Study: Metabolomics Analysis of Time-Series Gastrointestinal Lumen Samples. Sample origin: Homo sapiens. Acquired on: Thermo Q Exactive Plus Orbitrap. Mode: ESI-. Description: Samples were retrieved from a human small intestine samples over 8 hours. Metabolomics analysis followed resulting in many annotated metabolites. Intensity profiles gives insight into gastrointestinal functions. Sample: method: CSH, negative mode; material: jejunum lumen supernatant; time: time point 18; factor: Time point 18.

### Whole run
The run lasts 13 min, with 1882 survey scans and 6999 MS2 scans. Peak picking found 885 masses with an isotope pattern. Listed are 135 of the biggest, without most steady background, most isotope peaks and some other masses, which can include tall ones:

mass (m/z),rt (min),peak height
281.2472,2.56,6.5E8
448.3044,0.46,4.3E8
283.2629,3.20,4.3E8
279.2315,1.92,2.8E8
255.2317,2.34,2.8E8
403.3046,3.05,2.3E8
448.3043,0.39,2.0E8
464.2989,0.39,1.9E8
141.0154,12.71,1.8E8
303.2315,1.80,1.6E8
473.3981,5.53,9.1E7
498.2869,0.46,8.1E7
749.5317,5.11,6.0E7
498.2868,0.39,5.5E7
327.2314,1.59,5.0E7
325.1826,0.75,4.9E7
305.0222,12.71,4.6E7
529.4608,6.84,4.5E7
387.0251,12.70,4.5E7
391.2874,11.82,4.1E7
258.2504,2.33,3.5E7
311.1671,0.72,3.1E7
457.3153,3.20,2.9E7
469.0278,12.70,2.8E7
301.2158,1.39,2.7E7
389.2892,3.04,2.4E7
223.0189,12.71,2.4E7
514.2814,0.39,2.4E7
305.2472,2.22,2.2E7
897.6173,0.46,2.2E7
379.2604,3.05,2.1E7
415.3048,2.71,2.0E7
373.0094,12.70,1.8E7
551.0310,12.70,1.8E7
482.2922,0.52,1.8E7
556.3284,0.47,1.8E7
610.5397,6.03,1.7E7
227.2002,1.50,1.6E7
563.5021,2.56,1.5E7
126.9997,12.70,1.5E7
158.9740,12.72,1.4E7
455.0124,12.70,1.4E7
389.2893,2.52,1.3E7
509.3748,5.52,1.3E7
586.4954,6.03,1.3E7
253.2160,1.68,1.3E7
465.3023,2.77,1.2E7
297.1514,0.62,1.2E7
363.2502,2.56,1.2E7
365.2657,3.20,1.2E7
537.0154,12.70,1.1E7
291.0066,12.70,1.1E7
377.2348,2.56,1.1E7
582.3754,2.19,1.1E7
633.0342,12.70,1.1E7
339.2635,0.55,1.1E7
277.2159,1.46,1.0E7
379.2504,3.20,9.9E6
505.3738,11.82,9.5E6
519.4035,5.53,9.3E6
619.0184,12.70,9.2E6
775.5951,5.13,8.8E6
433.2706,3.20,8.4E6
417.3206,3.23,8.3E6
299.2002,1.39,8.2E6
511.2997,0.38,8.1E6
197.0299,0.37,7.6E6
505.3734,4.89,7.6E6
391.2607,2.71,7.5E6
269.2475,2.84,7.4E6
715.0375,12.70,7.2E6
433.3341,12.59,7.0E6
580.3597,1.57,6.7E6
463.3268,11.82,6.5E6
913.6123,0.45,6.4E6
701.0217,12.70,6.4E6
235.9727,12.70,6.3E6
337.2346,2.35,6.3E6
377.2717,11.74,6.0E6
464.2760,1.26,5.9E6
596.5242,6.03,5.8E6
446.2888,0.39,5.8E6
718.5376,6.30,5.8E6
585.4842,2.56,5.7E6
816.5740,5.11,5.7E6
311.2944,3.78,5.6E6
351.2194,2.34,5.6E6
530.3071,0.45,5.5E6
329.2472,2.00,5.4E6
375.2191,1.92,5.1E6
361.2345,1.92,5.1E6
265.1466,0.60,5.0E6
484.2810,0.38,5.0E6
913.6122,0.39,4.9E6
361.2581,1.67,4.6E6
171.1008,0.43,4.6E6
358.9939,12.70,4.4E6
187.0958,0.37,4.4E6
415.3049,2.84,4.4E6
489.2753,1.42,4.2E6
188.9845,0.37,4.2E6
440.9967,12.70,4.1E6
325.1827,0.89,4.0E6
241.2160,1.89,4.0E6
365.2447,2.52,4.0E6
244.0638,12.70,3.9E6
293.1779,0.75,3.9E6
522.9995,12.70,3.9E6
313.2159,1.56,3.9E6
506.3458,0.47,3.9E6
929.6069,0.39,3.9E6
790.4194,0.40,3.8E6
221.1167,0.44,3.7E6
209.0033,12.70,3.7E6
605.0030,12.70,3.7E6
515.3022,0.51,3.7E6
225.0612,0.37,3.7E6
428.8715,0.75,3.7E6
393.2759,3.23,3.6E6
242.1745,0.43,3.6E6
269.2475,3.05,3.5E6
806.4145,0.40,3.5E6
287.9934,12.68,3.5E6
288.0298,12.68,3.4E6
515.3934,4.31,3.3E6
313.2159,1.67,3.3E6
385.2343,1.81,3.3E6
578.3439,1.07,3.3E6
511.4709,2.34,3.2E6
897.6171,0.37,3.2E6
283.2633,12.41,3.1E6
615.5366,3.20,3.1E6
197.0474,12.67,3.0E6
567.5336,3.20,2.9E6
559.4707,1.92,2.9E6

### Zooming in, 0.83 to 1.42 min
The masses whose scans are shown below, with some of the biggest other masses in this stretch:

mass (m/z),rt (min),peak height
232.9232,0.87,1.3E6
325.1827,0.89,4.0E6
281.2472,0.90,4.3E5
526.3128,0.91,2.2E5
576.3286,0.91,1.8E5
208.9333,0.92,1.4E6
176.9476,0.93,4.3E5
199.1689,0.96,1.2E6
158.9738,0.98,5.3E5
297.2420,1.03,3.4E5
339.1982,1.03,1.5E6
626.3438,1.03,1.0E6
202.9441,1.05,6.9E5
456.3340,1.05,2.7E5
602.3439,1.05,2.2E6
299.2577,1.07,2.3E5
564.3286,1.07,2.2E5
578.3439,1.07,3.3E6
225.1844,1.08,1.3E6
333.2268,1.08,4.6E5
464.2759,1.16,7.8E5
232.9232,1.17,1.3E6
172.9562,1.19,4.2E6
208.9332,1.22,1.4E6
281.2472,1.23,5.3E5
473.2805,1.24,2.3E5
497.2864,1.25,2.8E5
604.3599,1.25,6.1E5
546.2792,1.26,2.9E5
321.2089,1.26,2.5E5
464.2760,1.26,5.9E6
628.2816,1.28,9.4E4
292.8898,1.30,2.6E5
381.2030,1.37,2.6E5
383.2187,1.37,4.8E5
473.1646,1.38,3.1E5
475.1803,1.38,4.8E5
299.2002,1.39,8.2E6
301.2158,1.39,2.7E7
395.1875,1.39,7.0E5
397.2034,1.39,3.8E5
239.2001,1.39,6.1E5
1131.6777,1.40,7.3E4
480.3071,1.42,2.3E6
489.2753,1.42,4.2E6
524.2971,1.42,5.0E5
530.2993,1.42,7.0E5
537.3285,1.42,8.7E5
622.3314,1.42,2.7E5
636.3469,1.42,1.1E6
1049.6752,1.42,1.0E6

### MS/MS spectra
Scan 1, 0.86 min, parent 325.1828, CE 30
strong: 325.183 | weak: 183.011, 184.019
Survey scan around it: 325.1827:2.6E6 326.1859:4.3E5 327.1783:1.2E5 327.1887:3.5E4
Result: Ion C18H29O3S-, likely [M-H]- of C18H30O3S; structure open. Confidence 0.99. Class: Benzene and substituted derivatives.
Chance of each structure for C18H30O3S [M-H]-: 0.17 4-dodecan-3-ylbenzenesulfonic acid, CCCCCCCCCC(CC)c1ccc(S(=O)(=O)O)cc1; 0.12 4-dodecan-6-ylbenzenesulfonic acid, CCCCCCC(CCCCC)c1ccc(S(=O)(=O)O)cc1; 0.06 4-dodecan-2-ylbenzenesulfonic acid, CCCCCCCCCCC(C)c1ccc(S(=O)(=O)O)cc1; 0.05 Dodecylbenzenesulfonic acid, CCCCCCCCCCCCc1ccc(S(=O)(=O)O)cc1; 0.60 not listed
Peak assignments: m/z 325.183 C18H29O3S- (precursor); m/z 184.019 C8H8O3S-•; m/z 183.011 C8H7O3S-

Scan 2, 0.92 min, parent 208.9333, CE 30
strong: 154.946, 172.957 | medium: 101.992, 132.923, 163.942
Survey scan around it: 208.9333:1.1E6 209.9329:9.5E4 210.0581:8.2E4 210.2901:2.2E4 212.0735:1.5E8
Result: Reads as inorganic or metal-containing ion. Confidence 0.65.

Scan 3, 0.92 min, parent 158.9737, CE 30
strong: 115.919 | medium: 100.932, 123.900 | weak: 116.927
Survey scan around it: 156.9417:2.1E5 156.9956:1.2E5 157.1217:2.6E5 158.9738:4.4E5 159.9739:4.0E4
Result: Reads as inorganic or metal-containing ion. Confidence 0.80.

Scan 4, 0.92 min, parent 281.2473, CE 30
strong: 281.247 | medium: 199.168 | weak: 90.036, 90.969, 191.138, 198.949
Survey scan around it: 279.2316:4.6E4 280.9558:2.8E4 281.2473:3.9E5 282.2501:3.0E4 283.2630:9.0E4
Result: The ion is C18H33O2-. This scan alone may not settle the call.

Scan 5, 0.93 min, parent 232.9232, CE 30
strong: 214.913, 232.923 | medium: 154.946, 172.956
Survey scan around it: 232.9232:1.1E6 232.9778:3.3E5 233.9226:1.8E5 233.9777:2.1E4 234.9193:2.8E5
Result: Reads as inorganic or metal-containing ion. Confidence 0.80.

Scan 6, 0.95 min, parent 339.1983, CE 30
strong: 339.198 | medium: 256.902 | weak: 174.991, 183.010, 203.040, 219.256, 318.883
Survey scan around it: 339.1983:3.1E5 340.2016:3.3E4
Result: Best ion formula, uncertain: C19H31O3S-. This scan alone may not settle the call.

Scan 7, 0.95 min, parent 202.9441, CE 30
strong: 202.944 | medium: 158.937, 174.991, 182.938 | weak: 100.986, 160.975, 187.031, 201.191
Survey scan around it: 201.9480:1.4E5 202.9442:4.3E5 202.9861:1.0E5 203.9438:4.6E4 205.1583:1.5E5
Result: Reads as inorganic or metal-containing ion. Confidence 0.80.

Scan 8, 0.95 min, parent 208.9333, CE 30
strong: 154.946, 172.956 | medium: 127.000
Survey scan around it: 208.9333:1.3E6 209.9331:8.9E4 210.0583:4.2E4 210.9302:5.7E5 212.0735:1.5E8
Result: Ion C7H4Cl3O-, likely [M-H]- of C7H5Cl3O; structure open. This scan alone may not settle the call. Confidence 0.75.
Peak assignments: m/z 172.956 C7H3Cl2O-

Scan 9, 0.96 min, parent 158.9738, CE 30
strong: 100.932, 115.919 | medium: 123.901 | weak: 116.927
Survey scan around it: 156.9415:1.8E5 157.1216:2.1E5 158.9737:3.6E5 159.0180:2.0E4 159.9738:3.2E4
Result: Reads as inorganic or metal-containing ion. Confidence 0.80.

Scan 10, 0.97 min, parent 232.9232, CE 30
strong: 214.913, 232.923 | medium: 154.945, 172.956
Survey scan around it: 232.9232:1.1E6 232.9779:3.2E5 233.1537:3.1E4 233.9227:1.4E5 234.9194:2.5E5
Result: Reads as inorganic or metal-containing ion. Confidence 0.80.

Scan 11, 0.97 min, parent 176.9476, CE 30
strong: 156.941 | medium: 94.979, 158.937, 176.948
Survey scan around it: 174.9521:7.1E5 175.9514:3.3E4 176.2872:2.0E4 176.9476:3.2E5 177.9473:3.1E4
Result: Precursor loses H2O to 158.937, HF to 156.941.

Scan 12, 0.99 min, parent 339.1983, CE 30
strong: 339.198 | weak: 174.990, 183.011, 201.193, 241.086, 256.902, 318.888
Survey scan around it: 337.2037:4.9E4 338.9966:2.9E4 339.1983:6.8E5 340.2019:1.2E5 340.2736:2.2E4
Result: Best ion formula, uncertain: C19H31O3S-. This scan alone may not settle the call.

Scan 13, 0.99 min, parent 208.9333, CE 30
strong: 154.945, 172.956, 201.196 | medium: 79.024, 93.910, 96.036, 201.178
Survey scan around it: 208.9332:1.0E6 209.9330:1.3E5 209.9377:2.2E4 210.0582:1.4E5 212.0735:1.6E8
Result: The ion is C7H4Cl3O-. This scan alone may not settle the call. Confidence 0.92.
Peak assignments: m/z 172.956 C7H3Cl2O-

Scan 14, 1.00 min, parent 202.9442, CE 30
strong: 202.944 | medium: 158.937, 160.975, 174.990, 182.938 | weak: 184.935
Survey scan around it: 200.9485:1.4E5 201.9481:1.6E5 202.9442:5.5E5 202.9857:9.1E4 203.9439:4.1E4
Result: Reads as inorganic or metal-containing ion. Confidence 0.80.

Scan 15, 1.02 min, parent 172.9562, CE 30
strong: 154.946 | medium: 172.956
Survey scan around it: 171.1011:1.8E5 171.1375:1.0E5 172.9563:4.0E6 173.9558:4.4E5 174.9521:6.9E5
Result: The ion is C7H3Cl2O-. May be an in-source fragment. Confidence 0.97.

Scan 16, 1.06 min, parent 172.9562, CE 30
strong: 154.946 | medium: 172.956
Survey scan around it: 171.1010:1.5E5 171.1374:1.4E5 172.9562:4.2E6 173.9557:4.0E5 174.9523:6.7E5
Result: The ion is C7H3Cl2O-. May be an in-source fragment. Confidence 0.97.

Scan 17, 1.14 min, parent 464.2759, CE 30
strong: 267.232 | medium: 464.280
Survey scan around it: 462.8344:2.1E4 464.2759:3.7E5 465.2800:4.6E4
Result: Lipid: LPE 17:1 (C22H44NO7P, [M-H]-). The chain is known only by its carbons and double bonds.
Peak assignments: m/z 464.280 C22H43NO7P- (precursor); m/z 267.232 C17H31O2-

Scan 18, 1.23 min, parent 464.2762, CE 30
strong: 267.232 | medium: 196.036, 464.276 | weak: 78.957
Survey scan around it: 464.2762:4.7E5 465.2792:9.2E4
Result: LPE 17:1, C22H44NO7P, [M-H]-; lysophosphatidylethanolamine by its class-specific fragments. The chain is known only by its carbons and double bonds.
Peak assignments: m/z 464.276 C22H43NO7P- (precursor); m/z 267.232 C17H31O2-; m/z 196.036 C5H11NO5P-

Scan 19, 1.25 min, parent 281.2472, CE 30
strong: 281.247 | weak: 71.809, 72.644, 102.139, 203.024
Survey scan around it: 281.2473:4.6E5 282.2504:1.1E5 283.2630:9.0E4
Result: Best ion formula, uncertain: C18H33O2-. This scan alone may not settle the call.

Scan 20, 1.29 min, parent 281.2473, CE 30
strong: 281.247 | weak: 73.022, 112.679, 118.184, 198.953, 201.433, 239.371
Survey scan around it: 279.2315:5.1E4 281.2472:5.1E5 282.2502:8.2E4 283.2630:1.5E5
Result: Best ion formula, uncertain: C18H33O2-. This scan alone may not settle the call.

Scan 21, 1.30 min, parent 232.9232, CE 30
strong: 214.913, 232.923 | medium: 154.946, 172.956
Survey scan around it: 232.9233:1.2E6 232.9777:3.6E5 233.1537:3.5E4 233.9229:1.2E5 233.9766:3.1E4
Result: Reads as inorganic or metal-containing ion. Confidence 0.80.

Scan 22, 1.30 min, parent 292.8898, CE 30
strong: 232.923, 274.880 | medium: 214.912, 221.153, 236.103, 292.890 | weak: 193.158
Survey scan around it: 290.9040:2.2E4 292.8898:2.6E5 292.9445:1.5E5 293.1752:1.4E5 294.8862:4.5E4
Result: Reads as inorganic or metal-containing ion. Confidence 0.80. The spectrum may be mixed.

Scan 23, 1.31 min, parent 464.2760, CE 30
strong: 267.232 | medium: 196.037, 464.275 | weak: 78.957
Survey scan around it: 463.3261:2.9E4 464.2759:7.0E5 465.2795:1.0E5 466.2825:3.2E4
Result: LPE 17:1, C22H44NO7P, [M-H]-; lysophosphatidylethanolamine by its class-specific fragments.
Peak assignments: m/z 464.275 C22H43NO7P- (precursor); m/z 267.232 C17H31O2-; m/z 196.037 C5H11NO5P-

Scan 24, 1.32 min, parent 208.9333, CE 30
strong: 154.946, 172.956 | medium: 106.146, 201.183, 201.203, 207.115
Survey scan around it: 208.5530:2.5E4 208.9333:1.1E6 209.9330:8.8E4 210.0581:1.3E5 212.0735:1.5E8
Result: Ion C7H4Cl3O-, likely [M-H]- of C7H5Cl3O; structure open. This scan alone may not settle the call. Confidence 0.84.
Peak assignments: m/z 172.956 C7H3Cl2O-

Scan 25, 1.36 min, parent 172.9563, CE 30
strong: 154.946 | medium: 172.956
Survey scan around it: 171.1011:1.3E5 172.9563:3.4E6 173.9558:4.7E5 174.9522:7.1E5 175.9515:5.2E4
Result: The ion is C7H3Cl2O-. May be an in-source fragment. Confidence 0.96.

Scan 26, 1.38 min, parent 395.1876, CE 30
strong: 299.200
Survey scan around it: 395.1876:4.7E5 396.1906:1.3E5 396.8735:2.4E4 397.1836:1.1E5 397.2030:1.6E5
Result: The ion is C21H31O5S-. This scan alone may not settle the call. Confidence 0.90.
Peak assignments: m/z 299.200 C20H27O2-

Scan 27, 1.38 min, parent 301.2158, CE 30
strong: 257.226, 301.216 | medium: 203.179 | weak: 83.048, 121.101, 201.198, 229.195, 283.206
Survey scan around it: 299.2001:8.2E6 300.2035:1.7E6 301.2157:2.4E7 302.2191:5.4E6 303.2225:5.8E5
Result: Ion C20H29O2-, likely [M-H]- of C20H30O2; structure open. Confidence 0.96. Class: Fatty Acyls.
Peak assignments: m/z 301.216 C20H29O2- (precursor); m/z 283.206 C20H27O-; m/z 257.226 C19H29-; m/z 203.179 C15H23-

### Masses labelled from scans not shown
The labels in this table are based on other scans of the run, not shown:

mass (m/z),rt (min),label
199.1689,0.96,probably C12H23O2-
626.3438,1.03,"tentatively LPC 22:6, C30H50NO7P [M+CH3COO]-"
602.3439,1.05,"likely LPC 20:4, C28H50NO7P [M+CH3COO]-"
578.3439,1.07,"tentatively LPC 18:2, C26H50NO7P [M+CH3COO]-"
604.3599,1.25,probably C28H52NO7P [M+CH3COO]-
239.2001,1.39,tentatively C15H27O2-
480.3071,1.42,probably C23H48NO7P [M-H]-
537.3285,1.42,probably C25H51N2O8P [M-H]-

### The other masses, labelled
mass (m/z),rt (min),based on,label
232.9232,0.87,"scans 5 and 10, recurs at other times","probably an inorganic or metal-containing ion (perhaps background, or a peak's tail)"
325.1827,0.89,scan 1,probably C18H30O3S [M-H]-
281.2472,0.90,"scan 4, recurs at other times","probably C18H33O2- (perhaps background, or a peak's tail)"
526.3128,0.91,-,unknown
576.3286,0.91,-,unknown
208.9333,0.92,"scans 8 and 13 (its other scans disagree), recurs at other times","probably C7H5Cl3O [M-H]- (perhaps background, or a peak's tail)"
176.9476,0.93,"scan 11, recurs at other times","unknown (perhaps background, or a peak's tail)"
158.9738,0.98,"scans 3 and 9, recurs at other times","probably an inorganic or metal-containing ion (perhaps background, or a peak's tail)"
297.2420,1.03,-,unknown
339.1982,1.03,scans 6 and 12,tentatively C19H31O3S-
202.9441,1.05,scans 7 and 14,probably an inorganic or metal-containing ion
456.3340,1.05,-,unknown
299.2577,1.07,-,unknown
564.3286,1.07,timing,probably [M+HCOO]- of the molecule that gives 578.3439 (tentatively LPC 18:2)
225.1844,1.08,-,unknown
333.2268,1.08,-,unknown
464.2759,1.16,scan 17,"LPE 17:1, C22H44NO7P [M-H]-"
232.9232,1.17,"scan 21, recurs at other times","probably an inorganic or metal-containing ion (perhaps background, or a peak's tail)"
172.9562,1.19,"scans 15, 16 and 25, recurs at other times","probably C7H3Cl2O- (perhaps background, or a peak's tail)"
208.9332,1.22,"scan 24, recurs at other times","probably C7H5Cl3O [M-H]- (perhaps background, or a peak's tail)"
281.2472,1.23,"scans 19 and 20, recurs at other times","tentatively C18H33O2- (perhaps background, or a peak's tail)"
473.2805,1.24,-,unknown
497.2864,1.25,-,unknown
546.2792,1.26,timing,probably [M-H+CH3COONa]- of the molecule that gives 464.2760 (LPE 17:1)
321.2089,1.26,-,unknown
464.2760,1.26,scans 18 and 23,"LPE 17:1, C22H44NO7P [M-H]-"
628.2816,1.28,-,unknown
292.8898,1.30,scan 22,probably an inorganic or metal-containing ion
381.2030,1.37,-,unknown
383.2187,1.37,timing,probably [M-H+CH3COONa]- of the molecule that gives 301.2158 (C20H30O2)
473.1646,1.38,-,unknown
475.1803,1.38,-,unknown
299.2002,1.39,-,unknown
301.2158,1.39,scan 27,probably C20H30O2 [M-H]-
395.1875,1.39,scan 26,probably C21H31O5S-
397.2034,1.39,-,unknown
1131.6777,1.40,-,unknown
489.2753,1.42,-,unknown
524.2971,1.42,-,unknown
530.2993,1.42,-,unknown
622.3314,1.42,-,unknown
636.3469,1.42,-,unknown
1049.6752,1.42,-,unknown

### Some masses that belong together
- At 1.07 min, 2 masses probably come from one molecule, tentatively LPC 18:2 (C26H50NO7P): 578.3439 [M+CH3COO]- and 564.3286 [M+HCOO]-.
- At 1.26 min, 2 masses probably come from one molecule, LPE 17:1 (C22H44NO7P): 464.2760 [M-H]- and 546.2792 [M-H+CH3COONa]-.
- At 1.39 min, 2 masses probably come from one molecule, C20H30O2: 301.2158 [M-H]- and 383.2187 [M-H+CH3COONa]-.